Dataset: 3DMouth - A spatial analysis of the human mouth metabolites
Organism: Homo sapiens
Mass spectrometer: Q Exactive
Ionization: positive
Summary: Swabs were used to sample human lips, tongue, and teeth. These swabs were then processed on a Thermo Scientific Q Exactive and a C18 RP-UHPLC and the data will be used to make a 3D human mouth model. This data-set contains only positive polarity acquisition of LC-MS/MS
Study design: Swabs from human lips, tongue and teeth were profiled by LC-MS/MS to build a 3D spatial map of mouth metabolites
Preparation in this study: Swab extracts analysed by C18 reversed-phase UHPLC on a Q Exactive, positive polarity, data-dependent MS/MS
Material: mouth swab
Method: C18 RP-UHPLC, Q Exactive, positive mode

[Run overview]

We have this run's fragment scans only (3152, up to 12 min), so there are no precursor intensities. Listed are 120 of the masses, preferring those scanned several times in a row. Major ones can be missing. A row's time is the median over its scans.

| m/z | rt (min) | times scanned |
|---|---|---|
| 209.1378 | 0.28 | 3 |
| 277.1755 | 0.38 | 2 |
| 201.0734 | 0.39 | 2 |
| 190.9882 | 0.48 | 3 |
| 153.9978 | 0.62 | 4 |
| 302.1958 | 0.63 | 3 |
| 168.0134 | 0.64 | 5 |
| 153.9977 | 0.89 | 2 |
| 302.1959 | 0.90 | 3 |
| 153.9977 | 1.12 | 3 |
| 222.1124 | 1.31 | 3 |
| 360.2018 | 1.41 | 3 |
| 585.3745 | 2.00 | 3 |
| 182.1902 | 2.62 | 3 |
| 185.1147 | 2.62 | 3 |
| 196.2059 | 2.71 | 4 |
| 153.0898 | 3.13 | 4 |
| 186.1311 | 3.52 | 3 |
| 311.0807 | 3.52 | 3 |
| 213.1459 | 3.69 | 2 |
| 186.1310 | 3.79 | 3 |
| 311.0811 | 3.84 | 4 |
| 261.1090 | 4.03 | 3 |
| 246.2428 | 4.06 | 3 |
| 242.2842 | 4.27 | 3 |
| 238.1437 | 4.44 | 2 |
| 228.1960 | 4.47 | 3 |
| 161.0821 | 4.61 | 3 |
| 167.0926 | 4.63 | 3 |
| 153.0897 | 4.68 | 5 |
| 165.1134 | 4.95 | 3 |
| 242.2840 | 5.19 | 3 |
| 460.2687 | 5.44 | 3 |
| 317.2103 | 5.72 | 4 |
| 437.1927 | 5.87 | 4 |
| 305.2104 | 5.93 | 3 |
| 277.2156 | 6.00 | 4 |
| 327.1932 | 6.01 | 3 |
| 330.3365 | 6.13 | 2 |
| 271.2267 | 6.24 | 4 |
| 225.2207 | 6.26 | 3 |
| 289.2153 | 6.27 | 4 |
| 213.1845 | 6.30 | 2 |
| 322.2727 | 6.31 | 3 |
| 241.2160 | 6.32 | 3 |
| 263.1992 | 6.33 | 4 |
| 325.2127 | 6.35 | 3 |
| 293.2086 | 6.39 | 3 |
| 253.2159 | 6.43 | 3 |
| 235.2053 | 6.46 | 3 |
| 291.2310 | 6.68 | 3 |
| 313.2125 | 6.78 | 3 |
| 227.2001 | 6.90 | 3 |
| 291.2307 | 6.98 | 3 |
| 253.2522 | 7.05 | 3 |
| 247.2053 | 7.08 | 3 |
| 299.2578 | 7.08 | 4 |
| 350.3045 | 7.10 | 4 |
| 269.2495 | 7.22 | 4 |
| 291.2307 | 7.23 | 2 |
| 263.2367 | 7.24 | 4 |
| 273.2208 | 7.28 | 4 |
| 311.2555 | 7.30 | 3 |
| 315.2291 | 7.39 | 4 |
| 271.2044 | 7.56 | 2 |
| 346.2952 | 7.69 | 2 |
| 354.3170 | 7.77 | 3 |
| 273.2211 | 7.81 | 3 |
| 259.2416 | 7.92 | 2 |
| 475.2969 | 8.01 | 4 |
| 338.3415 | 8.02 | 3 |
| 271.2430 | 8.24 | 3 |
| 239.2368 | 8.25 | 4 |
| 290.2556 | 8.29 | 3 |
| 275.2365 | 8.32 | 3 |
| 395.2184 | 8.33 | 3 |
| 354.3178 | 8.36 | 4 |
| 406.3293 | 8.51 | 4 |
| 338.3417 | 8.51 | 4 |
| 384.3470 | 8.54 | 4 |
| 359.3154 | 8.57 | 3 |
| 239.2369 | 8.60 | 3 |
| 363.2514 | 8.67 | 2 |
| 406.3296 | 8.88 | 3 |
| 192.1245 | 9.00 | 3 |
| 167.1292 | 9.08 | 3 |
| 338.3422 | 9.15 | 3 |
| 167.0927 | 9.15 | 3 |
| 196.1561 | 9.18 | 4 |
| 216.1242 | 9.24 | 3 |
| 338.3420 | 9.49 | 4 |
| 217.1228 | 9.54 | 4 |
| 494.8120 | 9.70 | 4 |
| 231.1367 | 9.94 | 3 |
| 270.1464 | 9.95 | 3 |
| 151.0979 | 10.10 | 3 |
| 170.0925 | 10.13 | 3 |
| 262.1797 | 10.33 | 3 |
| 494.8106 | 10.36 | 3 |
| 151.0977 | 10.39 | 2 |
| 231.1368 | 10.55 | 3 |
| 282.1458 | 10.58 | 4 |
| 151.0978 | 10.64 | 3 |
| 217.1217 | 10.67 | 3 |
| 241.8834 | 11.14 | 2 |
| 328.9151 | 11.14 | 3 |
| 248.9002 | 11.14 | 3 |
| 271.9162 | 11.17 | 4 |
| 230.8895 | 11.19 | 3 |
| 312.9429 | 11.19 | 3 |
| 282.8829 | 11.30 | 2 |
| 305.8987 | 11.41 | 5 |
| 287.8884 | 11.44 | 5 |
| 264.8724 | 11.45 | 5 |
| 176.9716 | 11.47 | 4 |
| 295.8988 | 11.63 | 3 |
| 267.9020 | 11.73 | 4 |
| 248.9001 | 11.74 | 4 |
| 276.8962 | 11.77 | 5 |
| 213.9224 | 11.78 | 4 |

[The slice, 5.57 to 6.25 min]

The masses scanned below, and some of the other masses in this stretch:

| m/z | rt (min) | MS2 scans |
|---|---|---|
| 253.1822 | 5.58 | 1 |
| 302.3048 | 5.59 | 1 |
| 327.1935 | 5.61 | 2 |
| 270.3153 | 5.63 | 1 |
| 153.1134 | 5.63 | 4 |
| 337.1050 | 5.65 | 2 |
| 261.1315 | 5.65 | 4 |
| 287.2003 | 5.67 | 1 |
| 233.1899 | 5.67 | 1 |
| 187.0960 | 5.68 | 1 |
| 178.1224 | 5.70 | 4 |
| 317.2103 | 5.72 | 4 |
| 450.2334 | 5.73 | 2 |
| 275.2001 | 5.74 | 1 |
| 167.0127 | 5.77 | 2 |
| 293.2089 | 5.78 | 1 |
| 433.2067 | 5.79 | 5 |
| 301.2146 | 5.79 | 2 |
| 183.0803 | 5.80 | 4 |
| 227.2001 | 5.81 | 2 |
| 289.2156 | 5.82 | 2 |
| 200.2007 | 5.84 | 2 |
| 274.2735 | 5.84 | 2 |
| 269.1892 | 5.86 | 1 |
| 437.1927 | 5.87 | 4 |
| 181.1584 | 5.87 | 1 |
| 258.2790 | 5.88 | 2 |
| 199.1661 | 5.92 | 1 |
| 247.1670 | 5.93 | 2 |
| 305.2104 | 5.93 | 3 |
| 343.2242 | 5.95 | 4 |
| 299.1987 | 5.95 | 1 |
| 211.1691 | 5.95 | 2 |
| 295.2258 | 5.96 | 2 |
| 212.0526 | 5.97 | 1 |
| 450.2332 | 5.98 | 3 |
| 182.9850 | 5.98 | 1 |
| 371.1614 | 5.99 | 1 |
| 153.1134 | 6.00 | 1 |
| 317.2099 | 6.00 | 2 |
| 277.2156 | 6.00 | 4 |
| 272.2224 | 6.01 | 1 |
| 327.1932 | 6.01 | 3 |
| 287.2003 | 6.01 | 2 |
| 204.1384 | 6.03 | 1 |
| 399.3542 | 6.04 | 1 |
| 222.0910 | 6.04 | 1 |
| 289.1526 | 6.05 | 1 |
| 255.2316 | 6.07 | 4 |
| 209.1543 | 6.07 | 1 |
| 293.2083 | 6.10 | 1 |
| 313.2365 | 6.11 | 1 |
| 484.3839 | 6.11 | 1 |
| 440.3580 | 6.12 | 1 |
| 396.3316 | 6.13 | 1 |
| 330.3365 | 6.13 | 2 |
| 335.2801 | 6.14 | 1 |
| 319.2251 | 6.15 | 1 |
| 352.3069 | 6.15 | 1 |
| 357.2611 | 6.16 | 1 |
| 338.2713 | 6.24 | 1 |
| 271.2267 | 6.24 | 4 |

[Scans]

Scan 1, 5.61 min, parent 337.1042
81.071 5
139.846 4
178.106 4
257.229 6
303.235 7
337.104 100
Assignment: Ion formula probably C18H18NaO5+.

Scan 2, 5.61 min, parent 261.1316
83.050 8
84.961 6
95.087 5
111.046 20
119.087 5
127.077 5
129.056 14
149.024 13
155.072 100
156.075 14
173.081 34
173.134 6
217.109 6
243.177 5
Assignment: Likely magnesium adduct ion: MgC12H19N3O2+. Confidence 0.65.

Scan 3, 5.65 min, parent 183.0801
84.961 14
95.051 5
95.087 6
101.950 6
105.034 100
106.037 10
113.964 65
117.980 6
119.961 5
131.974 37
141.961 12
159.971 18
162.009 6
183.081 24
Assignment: [M+H]+ of C13H10O: Benzophenone, O=C(c1ccccc1)c1ccccc1. Some main peaks are unassigned, so the spectrum may be mixed.

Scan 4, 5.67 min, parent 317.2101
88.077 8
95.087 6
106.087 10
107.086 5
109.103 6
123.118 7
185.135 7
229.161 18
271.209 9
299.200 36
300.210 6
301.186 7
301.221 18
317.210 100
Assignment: Losses from the precursor: H2O to 299.200. Low-mass fragments fit 123.118 C9H15+, 107.086 C8H11+, 106.087 C4H12NO2+. Formula: undetermined. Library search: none.

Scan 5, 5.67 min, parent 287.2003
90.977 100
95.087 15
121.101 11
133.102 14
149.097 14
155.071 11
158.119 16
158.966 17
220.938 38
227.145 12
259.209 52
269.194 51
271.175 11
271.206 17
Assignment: Low-mass fragments fit 149.097 C10H13O+, 121.101 C9H13+. Formula: undetermined. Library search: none.

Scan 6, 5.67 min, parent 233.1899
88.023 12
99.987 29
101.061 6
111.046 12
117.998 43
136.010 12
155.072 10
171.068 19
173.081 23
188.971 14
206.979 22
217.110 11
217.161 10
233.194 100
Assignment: Formula: undetermined. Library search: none.

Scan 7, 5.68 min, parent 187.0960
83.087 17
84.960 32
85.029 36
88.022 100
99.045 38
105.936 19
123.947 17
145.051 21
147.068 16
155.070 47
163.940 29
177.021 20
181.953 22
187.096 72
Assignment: Composition C9H15O4+; not identified further. This scan alone may not settle the call.

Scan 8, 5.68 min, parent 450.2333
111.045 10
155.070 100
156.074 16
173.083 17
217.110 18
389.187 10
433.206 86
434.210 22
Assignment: Tentatively Lactone G (AA-DEG), O=C1CCCCC(=O)OCCOCCO1 (C10H16O5, [2M+NH4]+). This ion alone may not settle the call. Confidence 0.58.
Peaks: 217.110 C13H15NO2+•; 173.083 C11H11NO+•; 155.070 C8H11O3+; 111.045 C6H7O2+

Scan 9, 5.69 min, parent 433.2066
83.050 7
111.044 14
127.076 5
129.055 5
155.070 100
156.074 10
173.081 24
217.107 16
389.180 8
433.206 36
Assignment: Tentatively 1,4,7,14,17,20-hexaoxacyclohexacosane-8,13,21,26-tetrone, O=C1CCCCC(=O)OCCOCCOC(=O)CCCCC(=O)OCCOCCO1 (C20H32O10, [M+H]+). Confidence 0.67. Likely class: Carboxylic acids and derivatives.
Chance of each structure for C20H32O10 [M+H]+: 1,4,7,14,17,20-hexaoxacyclohexacosane-8,13,21,26-tetrone, O=C1CCCCC(=O)OCCOCCOC(=O)CCCCC(=O)OCCOCCO1, p=0.67; other, p=0.33
Peaks: 433.206 precursor; 173.081 C8H13O4+; 155.070 C8H11O3+; 129.055 C6H9O3+; 127.076 C7H11O2+; 111.044 C6H7O2+; 83.050 C5H7O+

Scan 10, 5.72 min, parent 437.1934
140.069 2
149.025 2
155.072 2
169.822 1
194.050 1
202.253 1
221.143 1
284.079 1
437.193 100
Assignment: Ion formula probably C24H30NaO6+. This scan alone may not settle the call.

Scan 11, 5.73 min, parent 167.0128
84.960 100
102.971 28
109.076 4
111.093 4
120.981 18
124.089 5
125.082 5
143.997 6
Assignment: Reads as inorganic or metal-containing ion. Confidence 0.80.

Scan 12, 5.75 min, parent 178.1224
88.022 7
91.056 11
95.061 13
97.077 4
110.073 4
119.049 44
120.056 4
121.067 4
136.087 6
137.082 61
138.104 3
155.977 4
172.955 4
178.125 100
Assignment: Losses from the precursor: C3H9N to 119.049. Low-mass fragments fit 136.087 C7H10N3+, 120.056 C6H6N3+. Formula: undetermined. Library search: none.

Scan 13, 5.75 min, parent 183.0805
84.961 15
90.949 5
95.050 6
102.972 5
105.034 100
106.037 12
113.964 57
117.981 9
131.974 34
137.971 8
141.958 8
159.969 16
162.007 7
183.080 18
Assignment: [M+H]+ of C13H10O: Benzophenone, O=C(c1ccccc1)c1ccccc1. Some main peaks are unassigned, so the spectrum may be mixed.

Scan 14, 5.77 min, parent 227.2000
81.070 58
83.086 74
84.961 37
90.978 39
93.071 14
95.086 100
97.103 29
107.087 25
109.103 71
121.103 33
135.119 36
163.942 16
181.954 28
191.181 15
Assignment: Low-mass fragments fit 95.086 C7H11+, 83.086 C6H11+, 81.070 C6H9+. Formula: undetermined. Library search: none.

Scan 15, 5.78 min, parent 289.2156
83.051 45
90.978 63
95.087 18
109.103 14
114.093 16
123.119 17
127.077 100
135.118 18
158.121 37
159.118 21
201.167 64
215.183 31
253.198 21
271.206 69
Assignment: Losses from the precursor: H2O to 271.206. Formula: undetermined. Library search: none.

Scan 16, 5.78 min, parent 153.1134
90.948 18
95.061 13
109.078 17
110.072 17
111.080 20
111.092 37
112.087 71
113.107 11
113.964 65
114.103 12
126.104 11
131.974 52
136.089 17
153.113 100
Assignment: Ion formula probably C7H13N4+. The call may need more than this one scan. Confidence 0.55.
Peaks: 153.113 precursor; 114.103 C5H12N3+; 113.107 C6H13N2+; 112.087 C5H10N3+; 111.092 C6H11N2+; 110.072 C5H8N3+; 95.061 C5H7N2+

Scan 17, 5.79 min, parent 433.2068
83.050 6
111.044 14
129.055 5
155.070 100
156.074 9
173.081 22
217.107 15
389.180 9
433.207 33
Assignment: Tentatively 1,4,7,14,17,20-hexaoxacyclohexacosane-8,13,21,26-tetrone, O=C1CCCCC(=O)OCCOCCOC(=O)CCCCC(=O)OCCOCCO1 (C20H32O10, [M+H]+). Confidence 0.67. Likely class: Carboxylic acids and derivatives.
Chance of each structure for C20H32O10 [M+H]+: 1,4,7,14,17,20-hexaoxacyclohexacosane-8,13,21,26-tetrone, O=C1CCCCC(=O)OCCOCCOC(=O)CCCCC(=O)OCCOCCO1, p=0.67; other, p=0.33
Peaks: 433.207 precursor; 173.081 C8H13O4+; 155.070 C8H11O3+; 129.055 C6H9O3+; 111.044 C6H7O2+; 83.050 C5H7O+

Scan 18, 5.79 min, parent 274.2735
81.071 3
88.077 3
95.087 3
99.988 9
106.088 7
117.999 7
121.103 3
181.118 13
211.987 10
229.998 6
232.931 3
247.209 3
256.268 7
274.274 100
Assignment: Composition C16H36NO2+; not identified further.

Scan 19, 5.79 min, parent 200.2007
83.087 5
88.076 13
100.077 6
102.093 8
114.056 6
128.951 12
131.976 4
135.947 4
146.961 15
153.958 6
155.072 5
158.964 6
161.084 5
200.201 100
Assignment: Composition C12H26NO+; not identified further. This scan alone may not settle the call.

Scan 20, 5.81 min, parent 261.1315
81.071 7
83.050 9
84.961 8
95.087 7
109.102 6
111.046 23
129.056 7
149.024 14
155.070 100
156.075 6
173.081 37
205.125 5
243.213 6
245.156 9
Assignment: Likely magnesium adduct ion: MgC12H19N3O2+. Confidence 0.65.

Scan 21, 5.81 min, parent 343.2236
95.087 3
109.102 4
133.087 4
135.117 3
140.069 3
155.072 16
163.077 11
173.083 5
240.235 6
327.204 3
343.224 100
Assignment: Ion formula probably C20H32NaO3+.

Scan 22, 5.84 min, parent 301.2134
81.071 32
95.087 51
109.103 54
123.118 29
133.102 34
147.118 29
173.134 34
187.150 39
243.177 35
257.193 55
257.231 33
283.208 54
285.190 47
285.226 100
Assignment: Low-mass fragments fit 133.102 C10H13+, 123.118 C9H15+, 95.087 C7H11+. Formula: undetermined. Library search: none.

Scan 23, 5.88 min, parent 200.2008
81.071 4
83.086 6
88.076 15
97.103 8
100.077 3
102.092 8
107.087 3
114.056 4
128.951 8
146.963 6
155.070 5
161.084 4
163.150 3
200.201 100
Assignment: Composition C12H26NO+; not identified further. This scan alone may not settle the call.

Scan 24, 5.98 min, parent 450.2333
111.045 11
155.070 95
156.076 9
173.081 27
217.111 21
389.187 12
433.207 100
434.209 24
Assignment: Composition C20H36NO10+; not identified further. Confidence 0.99.
Peaks: 433.207 C20H33O10+; 217.111 C13H15NO2+•; 173.081 C8H13O4+; 155.070 C8H11O3+; 111.045 C6H7O2+

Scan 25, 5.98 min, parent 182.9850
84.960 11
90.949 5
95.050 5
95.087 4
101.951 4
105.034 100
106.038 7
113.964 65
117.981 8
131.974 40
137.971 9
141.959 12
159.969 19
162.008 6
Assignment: Reads as inorganic or metal-containing ion. Confidence 0.80.

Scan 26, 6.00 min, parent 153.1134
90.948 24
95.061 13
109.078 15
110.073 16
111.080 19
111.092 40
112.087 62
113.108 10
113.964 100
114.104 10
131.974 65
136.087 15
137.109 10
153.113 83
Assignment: Losses from the precursor: NH3 to 136.087. Low-mass fragments fit 136.087 C7H10N3+, 112.087 C5H10N3+, 111.092 C6H11N2+, 95.061 C5H7N2+. Formula: undetermined. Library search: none.

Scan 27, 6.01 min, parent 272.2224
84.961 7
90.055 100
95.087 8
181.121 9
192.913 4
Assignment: Low-mass fragments fit 90.055 C3H8NO2+. Formula candidates: C15H30NO3+ 0.31. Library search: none.

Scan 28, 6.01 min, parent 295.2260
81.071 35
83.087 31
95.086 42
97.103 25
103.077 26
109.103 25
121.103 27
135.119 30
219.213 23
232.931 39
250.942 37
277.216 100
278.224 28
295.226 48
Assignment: Composition C18H31O3+; not identified further.

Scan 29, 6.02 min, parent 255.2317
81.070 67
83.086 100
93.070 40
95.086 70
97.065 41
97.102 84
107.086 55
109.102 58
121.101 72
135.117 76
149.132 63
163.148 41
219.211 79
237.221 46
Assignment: Composition C16H31O2+; not identified further. Confidence 1.00.
Peaks: 237.221 C16H29O+; 135.117 C10H15+; 121.101 C9H13+; 109.102 C8H13+; 107.086 C8H11+; 97.102 C7H13+; 97.065 C6H9O+; 95.086 C7H11+; 93.070 C7H9+; 83.086 C6H11+; 81.070 C6H9+

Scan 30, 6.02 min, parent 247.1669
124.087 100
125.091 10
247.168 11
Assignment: Composition C14H24NaO2+; not identified further. This ion alone may not settle the call. Confidence 0.96.

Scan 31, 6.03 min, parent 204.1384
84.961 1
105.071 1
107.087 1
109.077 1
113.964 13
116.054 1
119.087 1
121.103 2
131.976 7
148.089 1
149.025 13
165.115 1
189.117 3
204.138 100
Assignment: Low-mass fragments fit 107.087 C8H11+, 105.071 C8H9+. Formula: undetermined. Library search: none.

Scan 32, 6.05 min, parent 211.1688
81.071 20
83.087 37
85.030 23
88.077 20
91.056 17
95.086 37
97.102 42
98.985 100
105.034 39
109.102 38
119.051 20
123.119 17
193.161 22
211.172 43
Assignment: Composition C13H23O2+; not identified further. This scan alone may not settle the call.

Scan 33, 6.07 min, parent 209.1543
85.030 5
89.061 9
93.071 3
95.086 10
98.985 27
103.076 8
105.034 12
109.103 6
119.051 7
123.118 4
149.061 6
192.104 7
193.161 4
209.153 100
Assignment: Ion formula probably C13H21O2+. The call may need more than this one scan.

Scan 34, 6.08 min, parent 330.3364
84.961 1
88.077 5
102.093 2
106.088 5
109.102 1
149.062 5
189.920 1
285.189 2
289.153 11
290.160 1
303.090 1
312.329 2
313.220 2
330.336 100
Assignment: Ion formula probably C20H44NO2+. This scan alone may not settle the call.

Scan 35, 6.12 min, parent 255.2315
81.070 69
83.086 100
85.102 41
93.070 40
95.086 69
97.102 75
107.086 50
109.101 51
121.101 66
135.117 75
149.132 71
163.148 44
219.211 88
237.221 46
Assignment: Composition C16H31O2+; not identified further. Confidence 1.00.
Peaks: 135.117 C10H15+; 121.101 C9H13+; 109.101 C8H13+; 107.086 C8H11+; 97.102 C7H13+; 95.086 C7H11+; 93.070 C7H9+; 85.102 C6H13+; 83.086 C6H11+; 81.070 C6H9+

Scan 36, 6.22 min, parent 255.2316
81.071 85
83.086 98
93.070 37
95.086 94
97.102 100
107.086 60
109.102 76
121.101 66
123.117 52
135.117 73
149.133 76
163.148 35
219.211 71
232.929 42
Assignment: Composition C16H31O2+; not identified further. Confidence 1.00.
Peaks: 219.211 C16H27+; 135.117 C10H15+; 123.117 C9H15+; 121.101 C9H13+; 109.102 C8H13+; 107.086 C8H11+; 97.102 C7H13+; 95.086 C7H11+; 93.070 C7H9+; 83.086 C6H11+

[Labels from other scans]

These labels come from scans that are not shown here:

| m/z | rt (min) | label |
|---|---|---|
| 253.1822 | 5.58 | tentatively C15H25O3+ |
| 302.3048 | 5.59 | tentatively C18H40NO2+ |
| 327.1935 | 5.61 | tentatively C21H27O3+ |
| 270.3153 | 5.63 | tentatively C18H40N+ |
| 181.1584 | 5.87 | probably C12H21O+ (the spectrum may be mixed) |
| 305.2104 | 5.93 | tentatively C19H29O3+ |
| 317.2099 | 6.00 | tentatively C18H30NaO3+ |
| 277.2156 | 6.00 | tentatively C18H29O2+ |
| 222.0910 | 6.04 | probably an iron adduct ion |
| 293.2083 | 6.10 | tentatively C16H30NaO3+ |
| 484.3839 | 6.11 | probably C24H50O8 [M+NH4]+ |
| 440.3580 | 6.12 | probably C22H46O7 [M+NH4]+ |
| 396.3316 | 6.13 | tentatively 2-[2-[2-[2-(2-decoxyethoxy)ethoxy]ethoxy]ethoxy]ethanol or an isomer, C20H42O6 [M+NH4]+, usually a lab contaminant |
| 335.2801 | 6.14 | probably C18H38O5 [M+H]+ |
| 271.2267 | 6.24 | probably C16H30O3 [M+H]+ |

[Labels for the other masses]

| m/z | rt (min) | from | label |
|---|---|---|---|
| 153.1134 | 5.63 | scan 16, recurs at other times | tentatively C7H13N4+ (perhaps background, or a peak's tail) |
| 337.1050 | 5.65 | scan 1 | tentatively C18H18NaO5+ |
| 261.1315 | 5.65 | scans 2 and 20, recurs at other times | probably a magnesium adduct ion (perhaps background, or a peak's tail) |
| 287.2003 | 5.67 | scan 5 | unlabelled |
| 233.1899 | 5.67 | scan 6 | unlabelled |
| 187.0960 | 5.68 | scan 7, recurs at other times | probably C9H15O4+ (perhaps background, or a peak's tail) |
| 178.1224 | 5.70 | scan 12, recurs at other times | unlabelled (perhaps background, or a peak's tail) |
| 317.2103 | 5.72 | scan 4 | unlabelled |
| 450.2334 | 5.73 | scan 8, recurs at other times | tentatively Lactone G (AA-DEG), C10H16O5 [2M+NH4]+, usually a lab contaminant (perhaps background, or a peak's tail) |
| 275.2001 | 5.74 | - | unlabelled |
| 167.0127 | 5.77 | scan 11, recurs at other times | probably an inorganic or metal-containing ion (perhaps background, or a peak's tail) |
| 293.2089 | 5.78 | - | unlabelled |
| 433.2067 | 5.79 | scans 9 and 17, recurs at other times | tentatively 1,4,7,14,17,20-hexaoxacyclohexacosane-8,13,21,26-tetrone, C20H32O10 [M+H]+, usually a lab contaminant (perhaps background, or a peak's tail) |
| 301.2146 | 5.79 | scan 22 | unlabelled |
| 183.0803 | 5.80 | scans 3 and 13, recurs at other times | likely Benzophenone, C13H10O [M+H]+ (the spectrum may be mixed), usually a lab contaminant (perhaps background, or a peak's tail) |
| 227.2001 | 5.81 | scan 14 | unlabelled |
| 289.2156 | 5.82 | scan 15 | unlabelled |
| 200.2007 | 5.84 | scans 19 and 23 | probably C12H26NO+ |
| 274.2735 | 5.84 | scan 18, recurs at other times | probably C16H36NO2+ (perhaps background, or a peak's tail) |
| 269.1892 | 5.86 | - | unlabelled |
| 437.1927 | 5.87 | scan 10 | tentatively C24H30NaO6+ |
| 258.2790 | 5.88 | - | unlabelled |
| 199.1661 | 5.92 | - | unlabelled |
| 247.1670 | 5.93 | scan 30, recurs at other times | probably C14H24NaO2+ (perhaps background, or a peak's tail) |
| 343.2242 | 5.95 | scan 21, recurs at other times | tentatively C20H32NaO3+ (perhaps background, or a peak's tail) |
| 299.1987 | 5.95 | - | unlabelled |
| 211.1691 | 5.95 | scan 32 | probably C13H23O2+ |
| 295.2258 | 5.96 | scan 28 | probably C18H31O3+ |
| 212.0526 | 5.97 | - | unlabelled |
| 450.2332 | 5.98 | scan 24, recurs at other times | C20H36NO10+ (perhaps background, or a peak's tail) |
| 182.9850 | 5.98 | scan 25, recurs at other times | probably an inorganic or metal-containing ion (perhaps background, or a peak's tail) |
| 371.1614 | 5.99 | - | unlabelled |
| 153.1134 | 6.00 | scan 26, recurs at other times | unlabelled (perhaps background, or a peak's tail) |
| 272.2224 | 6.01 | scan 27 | unlabelled |
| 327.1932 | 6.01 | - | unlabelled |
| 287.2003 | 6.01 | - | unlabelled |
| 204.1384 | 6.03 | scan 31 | unlabelled |
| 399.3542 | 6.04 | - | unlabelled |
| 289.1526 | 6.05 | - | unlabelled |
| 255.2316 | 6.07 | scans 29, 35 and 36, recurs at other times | C16H31O2+ (perhaps background, or a peak's tail) |
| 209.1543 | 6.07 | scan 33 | tentatively C13H21O2+ |
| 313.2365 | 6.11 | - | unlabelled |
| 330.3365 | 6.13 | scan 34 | tentatively C20H44NO2+ |
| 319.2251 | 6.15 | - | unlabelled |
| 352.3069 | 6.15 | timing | probably [M+NH4]+ of the molecule that gives 335.2801 (C18H38O5) |
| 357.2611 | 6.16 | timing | probably [M+Na]+ of the molecule that gives 335.2801 (C18H38O5) |
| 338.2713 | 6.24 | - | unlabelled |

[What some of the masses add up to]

- At 6.14 min, 3 masses probably come from one molecule, C18H38O5: 335.2801 [M+H]+, 357.2611 [M+Na]+ and 352.3069 [M+NH4]+.